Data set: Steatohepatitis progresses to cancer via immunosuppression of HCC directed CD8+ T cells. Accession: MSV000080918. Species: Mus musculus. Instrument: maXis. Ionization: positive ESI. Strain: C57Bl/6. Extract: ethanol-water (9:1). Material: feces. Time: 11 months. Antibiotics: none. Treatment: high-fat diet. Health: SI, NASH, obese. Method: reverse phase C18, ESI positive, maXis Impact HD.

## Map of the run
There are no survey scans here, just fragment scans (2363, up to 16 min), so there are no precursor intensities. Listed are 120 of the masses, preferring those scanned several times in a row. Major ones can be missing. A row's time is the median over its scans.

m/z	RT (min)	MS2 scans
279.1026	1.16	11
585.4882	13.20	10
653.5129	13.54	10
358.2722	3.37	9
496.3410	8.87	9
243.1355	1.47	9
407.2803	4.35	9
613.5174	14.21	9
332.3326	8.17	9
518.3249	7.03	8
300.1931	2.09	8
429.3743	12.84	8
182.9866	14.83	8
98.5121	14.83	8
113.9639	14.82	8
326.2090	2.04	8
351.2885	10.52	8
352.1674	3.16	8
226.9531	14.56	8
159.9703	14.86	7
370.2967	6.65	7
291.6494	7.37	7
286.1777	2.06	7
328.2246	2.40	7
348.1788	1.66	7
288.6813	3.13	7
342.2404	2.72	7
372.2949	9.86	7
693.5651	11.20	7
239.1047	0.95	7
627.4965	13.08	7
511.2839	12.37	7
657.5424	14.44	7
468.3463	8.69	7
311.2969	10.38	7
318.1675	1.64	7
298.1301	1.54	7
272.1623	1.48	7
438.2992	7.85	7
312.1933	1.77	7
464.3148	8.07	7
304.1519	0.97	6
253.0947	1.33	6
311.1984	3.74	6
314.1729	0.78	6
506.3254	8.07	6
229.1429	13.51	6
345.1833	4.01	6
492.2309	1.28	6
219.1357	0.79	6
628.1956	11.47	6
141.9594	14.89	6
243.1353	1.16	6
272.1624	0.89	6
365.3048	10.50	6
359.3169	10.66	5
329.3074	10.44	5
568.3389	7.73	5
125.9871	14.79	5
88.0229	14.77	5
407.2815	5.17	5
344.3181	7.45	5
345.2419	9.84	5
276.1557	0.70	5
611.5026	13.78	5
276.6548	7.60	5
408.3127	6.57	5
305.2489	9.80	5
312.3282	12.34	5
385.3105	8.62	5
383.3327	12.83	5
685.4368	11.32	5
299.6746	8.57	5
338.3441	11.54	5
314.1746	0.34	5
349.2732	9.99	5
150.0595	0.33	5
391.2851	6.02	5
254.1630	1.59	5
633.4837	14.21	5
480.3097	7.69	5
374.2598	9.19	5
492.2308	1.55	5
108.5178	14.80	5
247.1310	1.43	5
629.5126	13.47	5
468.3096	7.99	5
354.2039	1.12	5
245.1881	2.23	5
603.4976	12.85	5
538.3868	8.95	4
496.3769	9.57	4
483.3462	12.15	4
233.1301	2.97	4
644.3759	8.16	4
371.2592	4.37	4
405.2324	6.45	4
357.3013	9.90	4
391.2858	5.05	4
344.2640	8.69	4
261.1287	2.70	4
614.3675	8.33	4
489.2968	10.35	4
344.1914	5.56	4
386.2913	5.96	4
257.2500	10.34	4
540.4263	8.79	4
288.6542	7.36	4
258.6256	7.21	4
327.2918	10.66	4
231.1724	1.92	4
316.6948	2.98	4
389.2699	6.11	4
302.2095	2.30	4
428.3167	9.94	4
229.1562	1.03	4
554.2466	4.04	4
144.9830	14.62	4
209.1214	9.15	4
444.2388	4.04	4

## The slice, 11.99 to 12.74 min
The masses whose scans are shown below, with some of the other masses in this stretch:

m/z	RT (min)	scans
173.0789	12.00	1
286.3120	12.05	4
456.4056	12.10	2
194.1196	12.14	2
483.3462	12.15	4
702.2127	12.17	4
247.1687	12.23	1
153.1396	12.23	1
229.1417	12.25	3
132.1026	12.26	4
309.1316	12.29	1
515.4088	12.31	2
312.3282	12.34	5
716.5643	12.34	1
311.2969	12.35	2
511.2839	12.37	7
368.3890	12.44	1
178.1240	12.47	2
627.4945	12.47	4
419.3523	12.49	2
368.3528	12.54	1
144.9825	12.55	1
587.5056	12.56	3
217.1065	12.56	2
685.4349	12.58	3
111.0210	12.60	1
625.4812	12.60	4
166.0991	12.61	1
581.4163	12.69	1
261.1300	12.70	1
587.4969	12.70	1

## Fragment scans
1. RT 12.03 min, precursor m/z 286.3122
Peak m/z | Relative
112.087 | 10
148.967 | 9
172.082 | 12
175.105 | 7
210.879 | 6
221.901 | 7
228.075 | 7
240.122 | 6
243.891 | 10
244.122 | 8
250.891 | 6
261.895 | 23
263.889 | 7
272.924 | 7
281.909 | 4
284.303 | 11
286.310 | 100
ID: Best ion formula, uncertain: C18H40NO+. A better scan would help confirm this.

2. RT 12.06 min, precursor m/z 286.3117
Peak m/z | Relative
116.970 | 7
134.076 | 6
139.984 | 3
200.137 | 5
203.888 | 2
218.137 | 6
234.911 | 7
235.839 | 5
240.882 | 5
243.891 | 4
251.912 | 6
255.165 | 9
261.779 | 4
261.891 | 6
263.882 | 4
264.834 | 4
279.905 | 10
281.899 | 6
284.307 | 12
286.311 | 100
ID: Best ion formula, uncertain: C18H40NO+. A better scan would help confirm this.

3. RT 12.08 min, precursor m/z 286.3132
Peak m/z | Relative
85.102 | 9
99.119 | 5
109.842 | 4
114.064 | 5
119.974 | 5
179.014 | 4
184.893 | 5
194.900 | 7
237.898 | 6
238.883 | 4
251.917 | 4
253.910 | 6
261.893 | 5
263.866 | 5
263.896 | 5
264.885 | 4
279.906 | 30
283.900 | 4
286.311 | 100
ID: Best ion formula, uncertain: C18H40NO+. A better scan would help confirm this.

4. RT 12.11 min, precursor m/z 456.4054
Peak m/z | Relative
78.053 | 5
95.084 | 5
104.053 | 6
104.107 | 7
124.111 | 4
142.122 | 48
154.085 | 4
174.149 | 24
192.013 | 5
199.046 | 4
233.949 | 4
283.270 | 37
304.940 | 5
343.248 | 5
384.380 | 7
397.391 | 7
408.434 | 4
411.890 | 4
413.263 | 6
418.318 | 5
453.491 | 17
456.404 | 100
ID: Best ion formula, uncertain: C27H54NO4+.

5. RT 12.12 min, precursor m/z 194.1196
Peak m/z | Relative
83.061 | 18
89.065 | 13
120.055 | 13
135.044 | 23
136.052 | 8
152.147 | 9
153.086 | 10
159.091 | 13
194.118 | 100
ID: The ion is C11H16NO2+. A better scan would help confirm this.

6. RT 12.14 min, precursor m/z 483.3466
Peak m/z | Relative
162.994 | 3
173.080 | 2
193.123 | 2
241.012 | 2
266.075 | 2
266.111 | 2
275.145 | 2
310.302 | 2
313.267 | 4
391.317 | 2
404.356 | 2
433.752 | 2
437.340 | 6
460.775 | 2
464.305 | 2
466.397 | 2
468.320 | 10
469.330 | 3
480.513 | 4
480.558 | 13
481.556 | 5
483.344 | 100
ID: Best ion formula, uncertain: C31H47O4+. A better scan would help confirm this.

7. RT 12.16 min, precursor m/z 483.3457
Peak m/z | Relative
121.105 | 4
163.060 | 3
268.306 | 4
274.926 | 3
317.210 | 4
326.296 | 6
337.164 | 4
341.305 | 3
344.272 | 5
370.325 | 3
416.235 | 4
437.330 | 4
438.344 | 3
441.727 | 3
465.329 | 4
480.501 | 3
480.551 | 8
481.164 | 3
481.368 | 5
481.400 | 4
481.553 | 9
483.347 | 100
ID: Best ion formula, uncertain: C31H47O4+. A better scan would help confirm this.

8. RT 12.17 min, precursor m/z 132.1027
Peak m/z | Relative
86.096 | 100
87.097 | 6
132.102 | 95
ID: [M+H]+ of C6H13NO2; a weak lead is Leucine, CC(C)CC(N)C(=O)O or something close to it. (p = 0.60). Class: Carboxylic acids and derivatives. A better scan would help confirm this.
Annotated peaks:
  86.096 C5H12N+ (loss of CH2O2)
  132.102 precursor

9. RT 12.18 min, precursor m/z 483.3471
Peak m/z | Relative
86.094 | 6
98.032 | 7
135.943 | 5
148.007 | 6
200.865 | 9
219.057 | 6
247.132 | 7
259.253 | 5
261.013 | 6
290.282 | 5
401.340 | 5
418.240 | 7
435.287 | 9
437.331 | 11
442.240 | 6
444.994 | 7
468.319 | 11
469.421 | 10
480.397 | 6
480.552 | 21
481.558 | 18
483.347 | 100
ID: Best ion formula, uncertain: C31H47O4+. A better scan would help confirm this.

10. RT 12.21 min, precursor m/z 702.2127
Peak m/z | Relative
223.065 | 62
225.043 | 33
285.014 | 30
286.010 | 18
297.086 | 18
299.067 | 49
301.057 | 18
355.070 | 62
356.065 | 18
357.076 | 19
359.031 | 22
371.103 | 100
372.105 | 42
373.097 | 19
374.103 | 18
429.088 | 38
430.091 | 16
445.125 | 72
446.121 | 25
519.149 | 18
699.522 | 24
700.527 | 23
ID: Reads as siloxane background ion. A better scan would help confirm this. (p = 0.93)

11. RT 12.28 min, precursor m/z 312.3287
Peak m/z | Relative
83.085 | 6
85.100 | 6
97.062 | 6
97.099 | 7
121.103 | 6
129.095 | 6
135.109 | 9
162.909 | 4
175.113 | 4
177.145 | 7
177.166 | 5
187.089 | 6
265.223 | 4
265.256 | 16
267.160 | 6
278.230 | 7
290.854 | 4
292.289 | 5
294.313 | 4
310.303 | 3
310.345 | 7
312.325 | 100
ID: Best ion formula, uncertain: C20H42NO+. A better scan would help confirm this.

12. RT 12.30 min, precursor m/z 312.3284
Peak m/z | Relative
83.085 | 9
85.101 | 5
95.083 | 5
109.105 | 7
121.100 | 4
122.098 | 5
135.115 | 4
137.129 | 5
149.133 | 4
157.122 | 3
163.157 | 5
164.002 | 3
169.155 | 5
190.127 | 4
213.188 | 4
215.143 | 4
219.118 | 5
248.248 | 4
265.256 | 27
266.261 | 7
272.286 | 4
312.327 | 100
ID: Best ion formula, uncertain: C20H42NO+. A better scan would help confirm this.

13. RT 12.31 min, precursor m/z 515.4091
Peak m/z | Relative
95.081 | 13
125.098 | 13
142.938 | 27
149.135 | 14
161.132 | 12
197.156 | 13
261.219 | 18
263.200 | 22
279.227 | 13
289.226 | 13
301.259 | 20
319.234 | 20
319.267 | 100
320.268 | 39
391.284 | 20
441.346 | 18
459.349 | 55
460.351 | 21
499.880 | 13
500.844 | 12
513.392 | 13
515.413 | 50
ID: Best ion formula, uncertain: C33H55O4+. A better scan would help confirm this. (p = 0.72).
Annotated peaks:
  149.135 C11H17+
  161.132 C12H17+
  197.156 C12H21O2+
  261.219 C18H29O+
  263.200 C17H27O2+
  319.267 C21H35O2+ (loss of C12H20O2)
  391.284 C24H39O4+ (loss of C9H16)
  459.349 C29H47O4+ (loss of C4H8)
  515.413 precursor

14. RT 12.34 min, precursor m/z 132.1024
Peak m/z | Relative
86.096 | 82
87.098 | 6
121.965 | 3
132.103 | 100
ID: [M+H]+ of C6H13NO2; probably Leucine, CC(C)CC(N)C(=O)O or a near isomer. (p = 0.71). Class: Carboxylic acids and derivatives.
Annotated peaks:
  86.096 C5H12N+ (loss of CH2O2)
  132.103 precursor

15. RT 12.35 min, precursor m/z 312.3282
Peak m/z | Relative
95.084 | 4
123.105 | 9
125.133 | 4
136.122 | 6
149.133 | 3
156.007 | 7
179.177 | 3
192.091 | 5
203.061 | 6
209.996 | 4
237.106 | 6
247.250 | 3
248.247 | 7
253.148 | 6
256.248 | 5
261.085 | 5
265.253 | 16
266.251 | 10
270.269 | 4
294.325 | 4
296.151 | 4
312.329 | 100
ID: Best ion formula, uncertain: C20H42NO+. A better scan would help confirm this.

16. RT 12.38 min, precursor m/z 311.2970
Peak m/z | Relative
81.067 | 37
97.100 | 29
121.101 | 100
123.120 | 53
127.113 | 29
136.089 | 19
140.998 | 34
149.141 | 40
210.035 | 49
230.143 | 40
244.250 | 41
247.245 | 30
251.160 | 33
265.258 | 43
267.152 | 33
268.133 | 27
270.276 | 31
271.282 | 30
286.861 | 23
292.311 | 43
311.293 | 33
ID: A weak lead: FA 18:1 ethyl ester, C20H38O2, [M+H]+. Some main peaks are unassigned, so the spectrum may be mixed.

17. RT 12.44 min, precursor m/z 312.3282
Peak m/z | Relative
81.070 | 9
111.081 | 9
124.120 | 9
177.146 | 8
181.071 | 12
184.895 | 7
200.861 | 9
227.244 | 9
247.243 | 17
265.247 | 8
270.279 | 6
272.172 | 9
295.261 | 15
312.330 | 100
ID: Best ion formula, uncertain: C20H42NO+. A better scan would help confirm this.

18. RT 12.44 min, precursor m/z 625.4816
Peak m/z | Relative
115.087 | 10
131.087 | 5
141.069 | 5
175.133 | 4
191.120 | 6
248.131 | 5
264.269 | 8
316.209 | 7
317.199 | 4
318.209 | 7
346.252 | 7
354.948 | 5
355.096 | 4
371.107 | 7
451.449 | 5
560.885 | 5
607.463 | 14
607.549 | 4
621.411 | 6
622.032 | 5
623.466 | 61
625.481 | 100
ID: Best ion formula, uncertain: C38H66NaO5+. Another ion of the same compound would help confirm this.

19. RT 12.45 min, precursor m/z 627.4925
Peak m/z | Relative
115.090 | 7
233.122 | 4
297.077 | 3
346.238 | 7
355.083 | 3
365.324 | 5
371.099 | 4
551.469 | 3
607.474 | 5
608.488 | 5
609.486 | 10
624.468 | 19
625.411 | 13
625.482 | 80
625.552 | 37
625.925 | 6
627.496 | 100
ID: Best ion formula, uncertain: C40H67O5+. A better scan would help confirm this.

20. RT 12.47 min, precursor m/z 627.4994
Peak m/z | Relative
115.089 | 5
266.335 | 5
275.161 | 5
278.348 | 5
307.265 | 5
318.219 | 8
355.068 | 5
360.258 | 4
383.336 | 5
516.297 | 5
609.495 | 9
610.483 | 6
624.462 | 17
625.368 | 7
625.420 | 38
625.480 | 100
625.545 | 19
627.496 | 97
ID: Best ion formula, uncertain: C38H68NaO5+. Another ion of the same compound would help confirm this.

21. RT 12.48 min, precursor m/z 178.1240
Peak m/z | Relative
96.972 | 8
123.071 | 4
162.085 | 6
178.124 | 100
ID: Best ion formula, uncertain: C11H16NO+. A better scan would help confirm this.

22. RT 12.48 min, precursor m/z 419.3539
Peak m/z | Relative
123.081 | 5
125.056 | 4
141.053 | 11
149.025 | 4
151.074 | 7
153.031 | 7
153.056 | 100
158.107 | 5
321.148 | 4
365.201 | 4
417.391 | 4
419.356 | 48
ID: Best ion formula, uncertain: C27H47O3+. A better scan would help confirm this. (p = 0.84).
Annotated peaks:
  123.081 C8H11O+
  151.074 C9H11O2+
  153.056 C8H9O3+
  419.356 precursor

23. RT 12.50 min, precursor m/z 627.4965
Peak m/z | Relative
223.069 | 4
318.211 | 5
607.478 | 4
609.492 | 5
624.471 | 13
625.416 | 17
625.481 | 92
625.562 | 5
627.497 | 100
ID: Best ion formula, uncertain: C38H68NaO5+. Another ion of the same compound would help confirm this.

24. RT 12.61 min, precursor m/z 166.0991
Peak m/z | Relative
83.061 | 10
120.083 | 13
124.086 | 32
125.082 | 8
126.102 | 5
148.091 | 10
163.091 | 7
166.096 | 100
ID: Ion C8H12N3O+, likely [M+H]+ of C8H11N3O; structure open. (p = 0.94).
Annotated peaks:
  83.061 C4H7N2+ (loss of C4H5NO)
  124.086 C6H10N3+ (loss of C2H2O)
  166.096 precursor

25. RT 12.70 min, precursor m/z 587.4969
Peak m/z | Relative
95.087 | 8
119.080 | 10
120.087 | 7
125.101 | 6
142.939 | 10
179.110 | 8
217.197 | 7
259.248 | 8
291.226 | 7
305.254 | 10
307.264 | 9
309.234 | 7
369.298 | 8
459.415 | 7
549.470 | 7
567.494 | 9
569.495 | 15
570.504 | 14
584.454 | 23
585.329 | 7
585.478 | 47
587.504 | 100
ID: Mass differences fit HF to 567.494. Small ions: 95.087 C7H11+.

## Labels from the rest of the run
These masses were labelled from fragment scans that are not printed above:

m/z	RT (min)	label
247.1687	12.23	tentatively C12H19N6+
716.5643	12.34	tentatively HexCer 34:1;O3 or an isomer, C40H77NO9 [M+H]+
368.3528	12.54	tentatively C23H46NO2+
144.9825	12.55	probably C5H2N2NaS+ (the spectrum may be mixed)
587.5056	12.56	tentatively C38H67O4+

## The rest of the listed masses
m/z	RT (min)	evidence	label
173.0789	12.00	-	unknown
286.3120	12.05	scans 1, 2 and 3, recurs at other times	tentatively C18H40NO+ (perhaps background, or a peak's tail)
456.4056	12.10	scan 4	tentatively C27H54NO4+
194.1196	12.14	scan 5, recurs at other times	probably C11H16NO2+ (perhaps background, or a peak's tail)
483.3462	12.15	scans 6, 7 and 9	tentatively C31H47O4+
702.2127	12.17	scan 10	probably a siloxane background ion
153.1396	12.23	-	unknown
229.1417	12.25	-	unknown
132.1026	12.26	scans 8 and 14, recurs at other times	likely Leucine or an isomer, C6H13NO2 [M+H]+ (perhaps background, or a peak's tail)
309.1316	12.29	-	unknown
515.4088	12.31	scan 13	tentatively C33H55O4+
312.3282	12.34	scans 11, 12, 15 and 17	tentatively C20H42NO+
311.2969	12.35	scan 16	tentatively FA 18:1 ethyl ester, C20H38O2 [M+H]+ (the spectrum may be mixed)
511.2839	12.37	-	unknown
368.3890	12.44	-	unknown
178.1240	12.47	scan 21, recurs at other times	tentatively C11H16NO+ (perhaps background, or a peak's tail)
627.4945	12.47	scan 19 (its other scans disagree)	tentatively C40H67O5+
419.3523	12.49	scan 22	tentatively C27H47O3+
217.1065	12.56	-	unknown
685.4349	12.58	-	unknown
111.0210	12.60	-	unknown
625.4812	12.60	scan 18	tentatively C38H66NaO5+
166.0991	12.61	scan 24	probably C8H11N3O [M+H]+
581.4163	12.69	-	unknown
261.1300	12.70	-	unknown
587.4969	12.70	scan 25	unknown